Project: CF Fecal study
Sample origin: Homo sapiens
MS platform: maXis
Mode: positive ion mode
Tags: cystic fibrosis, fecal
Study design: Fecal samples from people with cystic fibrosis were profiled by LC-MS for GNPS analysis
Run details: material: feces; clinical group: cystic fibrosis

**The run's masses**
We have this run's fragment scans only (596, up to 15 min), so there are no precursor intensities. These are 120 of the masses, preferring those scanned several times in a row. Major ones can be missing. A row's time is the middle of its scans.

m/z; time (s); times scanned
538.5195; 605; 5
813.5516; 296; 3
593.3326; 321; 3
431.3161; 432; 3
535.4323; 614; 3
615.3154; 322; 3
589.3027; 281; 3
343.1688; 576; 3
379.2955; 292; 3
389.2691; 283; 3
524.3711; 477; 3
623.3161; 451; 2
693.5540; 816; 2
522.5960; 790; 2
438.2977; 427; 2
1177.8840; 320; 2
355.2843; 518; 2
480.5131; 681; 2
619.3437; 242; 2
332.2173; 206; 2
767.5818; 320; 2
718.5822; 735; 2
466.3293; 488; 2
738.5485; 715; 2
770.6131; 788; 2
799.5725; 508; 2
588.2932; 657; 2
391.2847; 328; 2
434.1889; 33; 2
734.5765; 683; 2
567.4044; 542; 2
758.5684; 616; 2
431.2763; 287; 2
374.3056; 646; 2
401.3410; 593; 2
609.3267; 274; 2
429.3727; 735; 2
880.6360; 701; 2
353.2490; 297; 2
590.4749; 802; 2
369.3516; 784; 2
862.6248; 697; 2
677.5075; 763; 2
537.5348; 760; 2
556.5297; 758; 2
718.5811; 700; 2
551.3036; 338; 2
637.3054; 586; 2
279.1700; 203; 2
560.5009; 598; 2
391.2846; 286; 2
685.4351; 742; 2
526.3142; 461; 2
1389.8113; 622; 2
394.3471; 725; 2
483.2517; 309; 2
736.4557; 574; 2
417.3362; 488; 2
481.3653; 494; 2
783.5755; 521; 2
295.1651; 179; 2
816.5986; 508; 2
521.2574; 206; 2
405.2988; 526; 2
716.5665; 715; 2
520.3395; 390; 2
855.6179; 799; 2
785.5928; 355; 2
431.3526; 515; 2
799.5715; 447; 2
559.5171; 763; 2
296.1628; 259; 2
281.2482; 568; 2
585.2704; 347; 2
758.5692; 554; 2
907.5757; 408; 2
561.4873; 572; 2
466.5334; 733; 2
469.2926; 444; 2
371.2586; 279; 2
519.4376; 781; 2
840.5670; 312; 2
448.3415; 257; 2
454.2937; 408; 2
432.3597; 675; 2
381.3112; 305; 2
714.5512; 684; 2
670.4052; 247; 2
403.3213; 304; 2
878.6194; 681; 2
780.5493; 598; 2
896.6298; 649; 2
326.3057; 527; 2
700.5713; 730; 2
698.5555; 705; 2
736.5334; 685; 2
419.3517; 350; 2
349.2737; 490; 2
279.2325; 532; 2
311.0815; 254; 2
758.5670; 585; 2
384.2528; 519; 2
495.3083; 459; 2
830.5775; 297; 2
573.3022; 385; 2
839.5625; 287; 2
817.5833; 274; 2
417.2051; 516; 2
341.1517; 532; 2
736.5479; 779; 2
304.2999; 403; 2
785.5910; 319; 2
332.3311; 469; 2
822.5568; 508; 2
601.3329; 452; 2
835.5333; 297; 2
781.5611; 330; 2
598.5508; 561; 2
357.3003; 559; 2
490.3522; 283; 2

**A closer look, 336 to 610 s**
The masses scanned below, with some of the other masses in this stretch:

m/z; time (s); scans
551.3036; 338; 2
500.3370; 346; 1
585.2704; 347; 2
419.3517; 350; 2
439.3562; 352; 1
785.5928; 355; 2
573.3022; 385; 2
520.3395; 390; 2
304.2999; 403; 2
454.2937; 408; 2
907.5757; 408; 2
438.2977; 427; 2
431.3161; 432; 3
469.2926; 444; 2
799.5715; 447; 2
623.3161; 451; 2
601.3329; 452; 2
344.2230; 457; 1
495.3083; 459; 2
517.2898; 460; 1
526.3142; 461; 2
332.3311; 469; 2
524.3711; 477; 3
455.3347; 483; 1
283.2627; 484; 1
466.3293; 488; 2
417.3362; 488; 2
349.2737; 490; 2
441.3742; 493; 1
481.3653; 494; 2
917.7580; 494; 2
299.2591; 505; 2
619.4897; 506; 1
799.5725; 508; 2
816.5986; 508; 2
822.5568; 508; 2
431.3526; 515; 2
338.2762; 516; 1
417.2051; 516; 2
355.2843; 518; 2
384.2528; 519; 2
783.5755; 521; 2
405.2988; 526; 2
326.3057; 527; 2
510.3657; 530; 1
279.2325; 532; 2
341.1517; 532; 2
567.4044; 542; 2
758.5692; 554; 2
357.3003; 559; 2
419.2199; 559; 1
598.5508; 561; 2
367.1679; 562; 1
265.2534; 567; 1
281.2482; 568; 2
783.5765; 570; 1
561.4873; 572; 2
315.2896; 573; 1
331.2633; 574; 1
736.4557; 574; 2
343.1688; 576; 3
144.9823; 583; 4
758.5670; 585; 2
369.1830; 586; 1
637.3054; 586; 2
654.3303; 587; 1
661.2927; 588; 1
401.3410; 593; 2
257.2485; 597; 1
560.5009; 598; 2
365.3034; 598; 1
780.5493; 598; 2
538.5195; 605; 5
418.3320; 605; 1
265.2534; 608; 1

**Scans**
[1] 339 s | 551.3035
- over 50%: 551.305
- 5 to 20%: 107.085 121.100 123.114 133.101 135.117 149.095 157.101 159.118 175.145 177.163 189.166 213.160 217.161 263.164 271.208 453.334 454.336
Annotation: Ion C30H47O7S+, likely [M+H]+ of C30H46O7S; structure open.

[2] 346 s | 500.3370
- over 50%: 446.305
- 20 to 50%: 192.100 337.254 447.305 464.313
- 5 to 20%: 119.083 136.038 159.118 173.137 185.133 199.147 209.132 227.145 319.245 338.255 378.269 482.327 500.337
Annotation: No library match. No confident formula. Precursor loses H2O to 482.327, 3 H2O to 446.305.

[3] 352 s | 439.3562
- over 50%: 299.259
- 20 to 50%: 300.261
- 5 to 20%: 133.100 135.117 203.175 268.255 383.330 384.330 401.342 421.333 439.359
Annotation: Best ion formula, uncertain: C30H47O2+. A better scan would help confirm this. Some main peaks are unassigned, so the spectrum may be mixed.

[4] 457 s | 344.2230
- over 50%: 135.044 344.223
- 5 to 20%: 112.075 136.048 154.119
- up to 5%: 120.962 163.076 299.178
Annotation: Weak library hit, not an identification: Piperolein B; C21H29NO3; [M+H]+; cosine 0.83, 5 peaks. No confident formula.

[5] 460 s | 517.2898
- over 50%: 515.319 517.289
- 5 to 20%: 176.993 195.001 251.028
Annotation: The ion is C24H47NaO8P+. Another ion of the same compound would help confirm this.

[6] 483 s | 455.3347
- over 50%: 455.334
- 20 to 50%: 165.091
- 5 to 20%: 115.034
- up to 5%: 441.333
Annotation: Best ion formula, uncertain: C24H48NaO6+. A better scan would help confirm this. (p = 0.70).
Candidates for C24H48O6 [M+Na]+, with the chance of each:
- Octadecyl D-glucoside, CCCCCCCCCCCCCCCCCCOC1OC(CO)C(O)C(O)C1O, p=0.22
- 3-(2,3-Dihydroxypropoxy)-2-hydroxypropyl stearate, CCCCCCCCCCCCCCCCCC(=O)OCC(O)COCC(O)CO, p=0.05
- none of these, p=0.73
Assigned peaks:
- 455.334 = C24H48NaO6+ (precursor)
- 165.091 = C10H13O2+

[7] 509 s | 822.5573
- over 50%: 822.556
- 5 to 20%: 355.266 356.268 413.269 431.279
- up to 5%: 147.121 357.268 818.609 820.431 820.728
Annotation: Best ion formula, uncertain: C48H78NaO9+. What was isolated is the M+1 isotope of that ion. (p = 0.60)

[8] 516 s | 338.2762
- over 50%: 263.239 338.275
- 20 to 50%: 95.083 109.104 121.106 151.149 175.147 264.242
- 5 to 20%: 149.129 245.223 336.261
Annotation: Best ion formula, uncertain: C21H37O3+. What was isolated is the M+1 isotope of that ion.

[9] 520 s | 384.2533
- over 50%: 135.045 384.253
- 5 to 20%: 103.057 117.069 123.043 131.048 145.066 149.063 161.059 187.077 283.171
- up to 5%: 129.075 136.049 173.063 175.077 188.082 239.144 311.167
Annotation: The ion is C24H34NO3+. (p = 0.98). Class: Benzodioxoles. A better scan would help confirm this.
Assigned peaks:
- 384.253 = C24H34NO3+ (precursor)
- 239.144 = C17H19O+
- 161.059 = C10H9O2+
- 145.066 = C10H9O+
- 135.045 = C8H7O2+
- 123.043 = C7H7O2+
- 117.069 = C9H9+

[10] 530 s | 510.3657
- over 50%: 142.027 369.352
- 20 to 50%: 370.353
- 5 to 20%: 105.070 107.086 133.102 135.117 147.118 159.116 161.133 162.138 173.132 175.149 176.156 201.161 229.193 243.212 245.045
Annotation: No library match. No confident formula. Fragments with one fitting formula: 173.132 C13H17+, 161.133 C12H17+, 135.117 C10H15+, 133.102 C10H13+, 107.086 C8H11+, 105.070 C8H9+.

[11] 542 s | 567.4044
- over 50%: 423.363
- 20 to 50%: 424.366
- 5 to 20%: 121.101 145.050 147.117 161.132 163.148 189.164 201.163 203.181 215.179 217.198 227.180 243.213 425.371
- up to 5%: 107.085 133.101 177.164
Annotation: Best ion formula, uncertain: C36H55O5+. (p = 0.88). Class: Prenol lipids.
Candidates for C36H56O6 [M+H-H2O]+, with the chance of each:
- CC1=C(O)C(=O)CC(OC2CC(C)(C)CC3C4=CCC5C6(C)CCC(O)C(C)(CO)C6CCC5(C)C4(C)CCC23C)O1, p=0.14
- none of these, p=0.86
Assigned peaks:
- 423.363 = C30H47O+
- 227.180 = C17H23+
- 215.179 = C16H23+
- 201.163 = C15H21+
- 189.164 = C14H21+
- 177.164 = C13H21+
- 163.148 = C12H19+
- 161.132 = C12H17+
- 147.117 = C11H15+
- 145.050 = C6H9O4+
- 133.101 = C10H13+
- 121.101 = C9H13+
- 107.085 = C8H11+

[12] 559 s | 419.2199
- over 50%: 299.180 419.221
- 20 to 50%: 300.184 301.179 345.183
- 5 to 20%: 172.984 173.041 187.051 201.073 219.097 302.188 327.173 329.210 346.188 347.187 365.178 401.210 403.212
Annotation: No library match. No confident formula. Precursor loses H2O to 401.210.

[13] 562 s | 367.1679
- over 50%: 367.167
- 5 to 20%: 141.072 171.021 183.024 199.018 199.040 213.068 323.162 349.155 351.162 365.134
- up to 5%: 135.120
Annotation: Best ion formula, uncertain: C18H27N2O4S+.

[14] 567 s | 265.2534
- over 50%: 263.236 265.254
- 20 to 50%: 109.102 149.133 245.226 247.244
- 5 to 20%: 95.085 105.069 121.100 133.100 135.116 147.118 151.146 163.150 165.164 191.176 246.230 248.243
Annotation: The ion is C18H33O+.

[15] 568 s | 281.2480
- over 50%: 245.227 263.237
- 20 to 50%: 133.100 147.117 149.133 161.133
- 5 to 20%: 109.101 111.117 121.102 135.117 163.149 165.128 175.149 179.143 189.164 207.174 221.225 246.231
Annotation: Ion C18H33O2+, likely [M+H]+ of C18H32O2; structure open. (p = 0.80).
Assigned peaks:
- 263.237 = C18H31O+ loss of H2O
- 245.227 = C18H29+ loss of 2 H2O
- 221.225 = C16H29+ loss of C2H4O2
- 207.174 = C14H23O+ loss of C4H10O
- 179.143 = C12H19O+
- 163.149 = C12H19+
- 149.133 = C11H17+
- 147.117 = C11H15+
- 135.117 = C10H15+
- 121.102 = C9H13+
- 111.117 = C8H15+
- 109.101 = C8H13+

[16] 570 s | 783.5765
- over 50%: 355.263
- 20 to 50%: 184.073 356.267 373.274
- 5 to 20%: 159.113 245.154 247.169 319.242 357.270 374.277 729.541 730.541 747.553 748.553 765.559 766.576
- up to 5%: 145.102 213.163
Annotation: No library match. No confident formula. Precursor loses 2 H2O to 747.553. Fragments with one fitting formula: 159.113 C7H15N2O2+.

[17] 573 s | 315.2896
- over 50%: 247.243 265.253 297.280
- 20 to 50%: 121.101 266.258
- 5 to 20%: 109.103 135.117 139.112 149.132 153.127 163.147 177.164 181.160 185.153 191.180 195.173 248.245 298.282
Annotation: Ion C19H39O3+, likely [M+H]+ of C19H38O3; structure open. (p = 0.99). Class: Fatty Acyls.
Candidates for C19H38O3 [M+H]+, with the chance of each:
- methyl 10-hydroxyoctadecanoate, CCCCCCCCC(O)CCCCCCCCC(=O)OC, p=0.15
- methyl 11-hydroxyoctadecanoate, CCCCCCCC(O)CCCCCCCCCC(=O)OC, p=0.11
- Methyl 12-hydroxyoctadecanoate, CCCCCCC(O)CCCCCCCCCCC(=O)OC, p=0.09
- methyl 13-hydroxyoctadecanoate, CCCCCC(O)CCCCCCCCCCCC(=O)OC, p=0.09
- methyl (9R)-9-hydroxyoctadecanoate, CCCCCCCCCC(O)CCCCCCCC(=O)OC, p=0.09
- none of these, p=0.47
Assigned peaks:
- 297.280 = C19H37O2+ loss of H2O
- 265.253 = C18H33O+
- 247.243 = C18H31+
- 185.153 = C11H21O2+
- 153.127 = C10H17O+
- 149.132 = C11H17+
- 139.112 = C9H15O+
- 135.117 = C10H15+
- 121.101 = C9H13+

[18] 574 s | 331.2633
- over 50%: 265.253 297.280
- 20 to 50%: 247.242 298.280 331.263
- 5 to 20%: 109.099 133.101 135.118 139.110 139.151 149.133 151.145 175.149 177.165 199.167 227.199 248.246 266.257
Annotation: The ion is C22H35O2+. A better scan would help confirm this.

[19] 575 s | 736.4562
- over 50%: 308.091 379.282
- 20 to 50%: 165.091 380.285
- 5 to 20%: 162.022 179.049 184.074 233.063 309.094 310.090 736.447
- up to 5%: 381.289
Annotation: Ion C39H66N3O8S+, likely [M+H]+ of C39H65N3O8S; structure open. A better scan would help confirm this. (p = 0.84).
Candidates for C39H65N3O8S [M+H]+, with the chance of each:
- Cc1c(C)c2c(c(C)c1O)CCC(C)(CCCC(C)CCCC(C)CCCC(C)(C)NC(CCC(=O)NC(CS)C(=O)NCC(=O)O)C(=O)O)O2 (in silico), p=0.09
- Cc1c(C)c2c(c(CSCC(NC(=O)CCC(N)C(=O)O)C(=O)N(C)C(=O)O)c1O)CCC(C)(CCCC(C)CCCC(C)CCCC(C)C)O2, p=0.03
- none of these, p=0.88
Assigned peaks:
- 310.090 = C18H16NO2S+
- 233.063 = C13H13O2S+
- 165.091 = C10H13O2+
- 162.022 = C5H8NO3S+

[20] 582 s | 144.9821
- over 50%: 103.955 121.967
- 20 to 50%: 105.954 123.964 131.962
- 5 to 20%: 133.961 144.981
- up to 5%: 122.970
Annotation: Likely inorganic or metal-containing ion. (p = 0.80)

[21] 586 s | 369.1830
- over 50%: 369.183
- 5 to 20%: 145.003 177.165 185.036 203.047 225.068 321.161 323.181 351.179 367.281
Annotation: Best ion formula, uncertain: C21H25N2O4+. A better scan would help confirm this.

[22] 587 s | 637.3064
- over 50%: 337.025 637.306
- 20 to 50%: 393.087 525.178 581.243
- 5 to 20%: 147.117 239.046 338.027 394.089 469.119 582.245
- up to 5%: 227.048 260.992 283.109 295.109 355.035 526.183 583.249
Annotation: Best ion formula, uncertain: C33H51O8P2+. (p = 0.58).
Candidates for C33H50O8P2 [M+H]+, with the chance of each:
- CC(C)(C)c1ccc(OP2(=O)OCC3(CO2)COP(=O)(Oc2ccc(C(C)(C)C)cc2C(C)(C)C)OC3)c(C(C)(C)C)c1, p=0.47
- none of these, p=0.53
Assigned peaks:
- 637.306 = C33H51O8P2+ (precursor)
- 581.243 = C29H43O8P2+ loss of C4H8
- 525.178 = C25H35O8P2+
- 469.119 = C21H27O8P2+
- 393.087 = C15H23O8P2+
- 295.109 = C15H20O4P+
- 283.109 = C14H20O4P+
- 260.992 = C5H11O8P2+
- 239.046 = C11H12O4P+
- 147.117 = C11H15+

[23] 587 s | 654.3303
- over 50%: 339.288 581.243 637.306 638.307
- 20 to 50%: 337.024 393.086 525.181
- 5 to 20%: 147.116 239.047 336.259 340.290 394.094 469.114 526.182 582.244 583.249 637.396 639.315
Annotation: Best ion formula, uncertain: C33H54NO8P2+. (p = 0.66).
Candidates for C33H50O8P2 [M+NH4]+, with the chance of each:
- CC(C)(C)c1ccc(OP2(=O)OCC3(CO2)COP(=O)(Oc2ccc(C(C)(C)C)cc2C(C)(C)C)OC3)c(C(C)(C)C)c1, p=0.27
- CC(C)(C)c1cccc(C(C)(C)C)c1OP1(=O)OCC2(CO1)COP(=O)(Oc1c(C(C)(C)C)cccc1C(C)(C)C)OC2 (in silico), p=0.03
- none of these, p=0.70
Assigned peaks:
- 637.306 = C33H51O8P2+ loss of NH3
- 581.243 = C29H43O8P2+ loss of C4H11N
- 525.181 = C25H35O8P2+
- 394.094 = C15H24O8P2+•
- 393.086 = C15H23O8P2+
- 339.288 = C21H39O3+
- 239.047 = C11H12O4P+
- 147.116 = C11H15+

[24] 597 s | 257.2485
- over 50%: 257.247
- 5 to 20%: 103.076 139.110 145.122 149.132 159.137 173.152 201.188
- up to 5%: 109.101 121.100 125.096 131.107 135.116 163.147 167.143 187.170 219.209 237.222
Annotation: Best ion formula, uncertain: C16H33O2+.

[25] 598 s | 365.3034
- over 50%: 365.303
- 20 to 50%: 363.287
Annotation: Best ion formula, uncertain: C23H41O3+. A better scan would help confirm this.

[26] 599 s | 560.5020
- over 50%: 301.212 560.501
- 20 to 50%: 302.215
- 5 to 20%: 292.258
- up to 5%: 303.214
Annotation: The ion is C34H67NNaO3+. Another ion of the same compound would help confirm this.

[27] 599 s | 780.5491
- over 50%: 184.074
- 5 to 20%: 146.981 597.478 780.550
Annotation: Best ion formula, uncertain: C42H80NNaO8P+. (p = 0.62). Class: Glycerophospholipids.
Assigned peaks:
- 780.550 = C42H80NNaO8P+ (precursor)
- 146.981 = C2H5NaO4P+

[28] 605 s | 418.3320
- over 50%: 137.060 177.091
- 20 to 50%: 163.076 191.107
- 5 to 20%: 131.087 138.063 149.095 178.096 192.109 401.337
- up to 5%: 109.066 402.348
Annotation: The ion is C26H44NO3+. A better scan would help confirm this. (p = 0.95).
Assigned peaks:
- 191.107 = C12H15O2+
- 177.091 = C11H13O2+
- 163.076 = C10H11O2+
- 137.060 = C8H9O2+

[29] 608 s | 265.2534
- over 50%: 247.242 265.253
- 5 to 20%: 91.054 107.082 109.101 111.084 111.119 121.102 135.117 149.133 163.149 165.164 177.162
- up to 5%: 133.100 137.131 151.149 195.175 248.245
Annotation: The ion is C18H33O+. (p = 1.00). Class: Fatty Acyls.
Assigned peaks:
- 265.253 = C18H33O+ (precursor)
- 247.242 = C18H31+ loss of H2O
- 165.164 = C12H21+
- 151.149 = C11H19+
- 149.133 = C11H17+
- 135.117 = C10H15+
- 121.102 = C9H13+
- 109.101 = C8H13+
- 91.054 = C7H7+

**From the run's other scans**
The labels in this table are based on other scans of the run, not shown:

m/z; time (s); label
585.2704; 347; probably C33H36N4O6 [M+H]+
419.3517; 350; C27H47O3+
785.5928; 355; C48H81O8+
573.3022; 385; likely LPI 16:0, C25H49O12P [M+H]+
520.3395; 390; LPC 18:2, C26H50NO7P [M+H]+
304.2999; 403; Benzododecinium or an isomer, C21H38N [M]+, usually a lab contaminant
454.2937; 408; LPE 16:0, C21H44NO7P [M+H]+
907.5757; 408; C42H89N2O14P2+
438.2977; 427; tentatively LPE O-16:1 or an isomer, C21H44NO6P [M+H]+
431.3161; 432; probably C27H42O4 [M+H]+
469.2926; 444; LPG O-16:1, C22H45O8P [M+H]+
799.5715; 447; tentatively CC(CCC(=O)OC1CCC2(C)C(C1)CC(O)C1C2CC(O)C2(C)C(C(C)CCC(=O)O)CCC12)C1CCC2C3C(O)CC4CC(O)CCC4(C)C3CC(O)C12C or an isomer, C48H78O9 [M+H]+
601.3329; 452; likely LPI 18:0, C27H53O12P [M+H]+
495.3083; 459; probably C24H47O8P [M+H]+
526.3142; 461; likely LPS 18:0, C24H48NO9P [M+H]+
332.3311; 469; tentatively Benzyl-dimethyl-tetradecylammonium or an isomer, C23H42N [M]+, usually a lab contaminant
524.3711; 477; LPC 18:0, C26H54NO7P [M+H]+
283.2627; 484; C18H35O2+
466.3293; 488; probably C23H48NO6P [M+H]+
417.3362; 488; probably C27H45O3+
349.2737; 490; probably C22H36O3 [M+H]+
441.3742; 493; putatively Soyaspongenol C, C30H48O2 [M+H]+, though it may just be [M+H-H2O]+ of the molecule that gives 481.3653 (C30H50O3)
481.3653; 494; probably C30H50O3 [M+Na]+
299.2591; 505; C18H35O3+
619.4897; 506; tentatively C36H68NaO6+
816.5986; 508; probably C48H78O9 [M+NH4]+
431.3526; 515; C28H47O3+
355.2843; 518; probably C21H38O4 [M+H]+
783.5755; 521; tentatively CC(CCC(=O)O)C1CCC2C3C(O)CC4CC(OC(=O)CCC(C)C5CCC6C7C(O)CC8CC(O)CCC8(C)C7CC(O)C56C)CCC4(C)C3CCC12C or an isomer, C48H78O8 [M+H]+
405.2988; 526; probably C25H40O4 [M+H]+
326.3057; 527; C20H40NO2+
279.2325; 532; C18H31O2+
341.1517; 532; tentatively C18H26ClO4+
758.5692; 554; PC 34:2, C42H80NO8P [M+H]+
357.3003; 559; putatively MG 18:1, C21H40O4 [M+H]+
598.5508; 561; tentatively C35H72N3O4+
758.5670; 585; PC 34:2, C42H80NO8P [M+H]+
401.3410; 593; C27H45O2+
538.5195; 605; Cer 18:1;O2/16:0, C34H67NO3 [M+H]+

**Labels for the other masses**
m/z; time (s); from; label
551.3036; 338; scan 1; probably C30H46O7S [M+H]+
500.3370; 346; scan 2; no label
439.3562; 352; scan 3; tentatively C30H47O2+ (the spectrum may be mixed)
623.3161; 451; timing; probably [M+Na]+ of the molecule that gives 601.3329 (likely LPI 18:0)
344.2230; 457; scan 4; no label
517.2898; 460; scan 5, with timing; probably [M+Na]+ of the molecule that gives 495.3083 (C24H47O8P)
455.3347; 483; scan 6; tentatively C24H48NaO6+
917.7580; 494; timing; probably [2M+H]+ of the molecule that gives 481.3653 (C30H50O3)
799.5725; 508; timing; probably [M+H]+ of the molecule that gives 816.5986 (C48H78O9)
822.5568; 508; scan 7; perhaps an isotope peak of C48H78NaO9+
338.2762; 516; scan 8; perhaps an isotope peak of C21H37O3+
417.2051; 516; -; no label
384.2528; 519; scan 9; probably C24H34NO3+
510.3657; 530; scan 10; no label
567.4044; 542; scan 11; tentatively C36H55O5+
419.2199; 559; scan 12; no label
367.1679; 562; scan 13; tentatively C18H27N2O4S+
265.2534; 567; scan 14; probably C18H33O+
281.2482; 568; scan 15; probably C18H32O2 [M+H]+
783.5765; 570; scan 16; no label
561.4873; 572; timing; probably [2M+H]+ of the molecule that gives 281.2482 (C18H32O2)
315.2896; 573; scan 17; probably C19H38O3 [M+H]+
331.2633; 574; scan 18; probably C22H35O2+
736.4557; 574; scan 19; probably C39H65N3O8S [M+H]+
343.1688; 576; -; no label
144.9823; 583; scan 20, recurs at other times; probably an inorganic or metal-containing ion (perhaps background, or a peak's tail)
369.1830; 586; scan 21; tentatively C21H25N2O4+
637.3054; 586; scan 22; tentatively C33H51O8P2+
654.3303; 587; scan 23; tentatively C33H54NO8P2+
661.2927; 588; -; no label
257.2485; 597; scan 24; tentatively C16H33O2+
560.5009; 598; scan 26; probably C34H67NNaO3+
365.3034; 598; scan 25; tentatively C23H41O3+
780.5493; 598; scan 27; tentatively C42H80NNaO8P+
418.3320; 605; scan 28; probably C26H44NO3+
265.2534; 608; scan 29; C18H33O+

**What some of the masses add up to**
- At 452 s, 2 masses probably come from one molecule, likely LPI 18:0 (C27H53O12P): 601.3329 [M+H]+ and 623.3161 [M+Na]+.
- At 459 s, 2 masses probably come from one molecule, C24H47O8P: 495.3083 [M+H]+ and 517.2898 [M+Na]+.
- At 494 s, 2 masses probably come from one molecule, C30H50O3: 481.3653 [M+Na]+ and 917.7580 [2M+H]+.
- At 508 s, 2 masses probably come from one molecule, C48H78O9: 816.5986 [M+NH4]+ and 799.5725 [M+H]+.
- At 568 s, 2 masses probably come from one molecule, C18H32O2: 281.2482 [M+H]+ and 561.4873 [2M+H]+.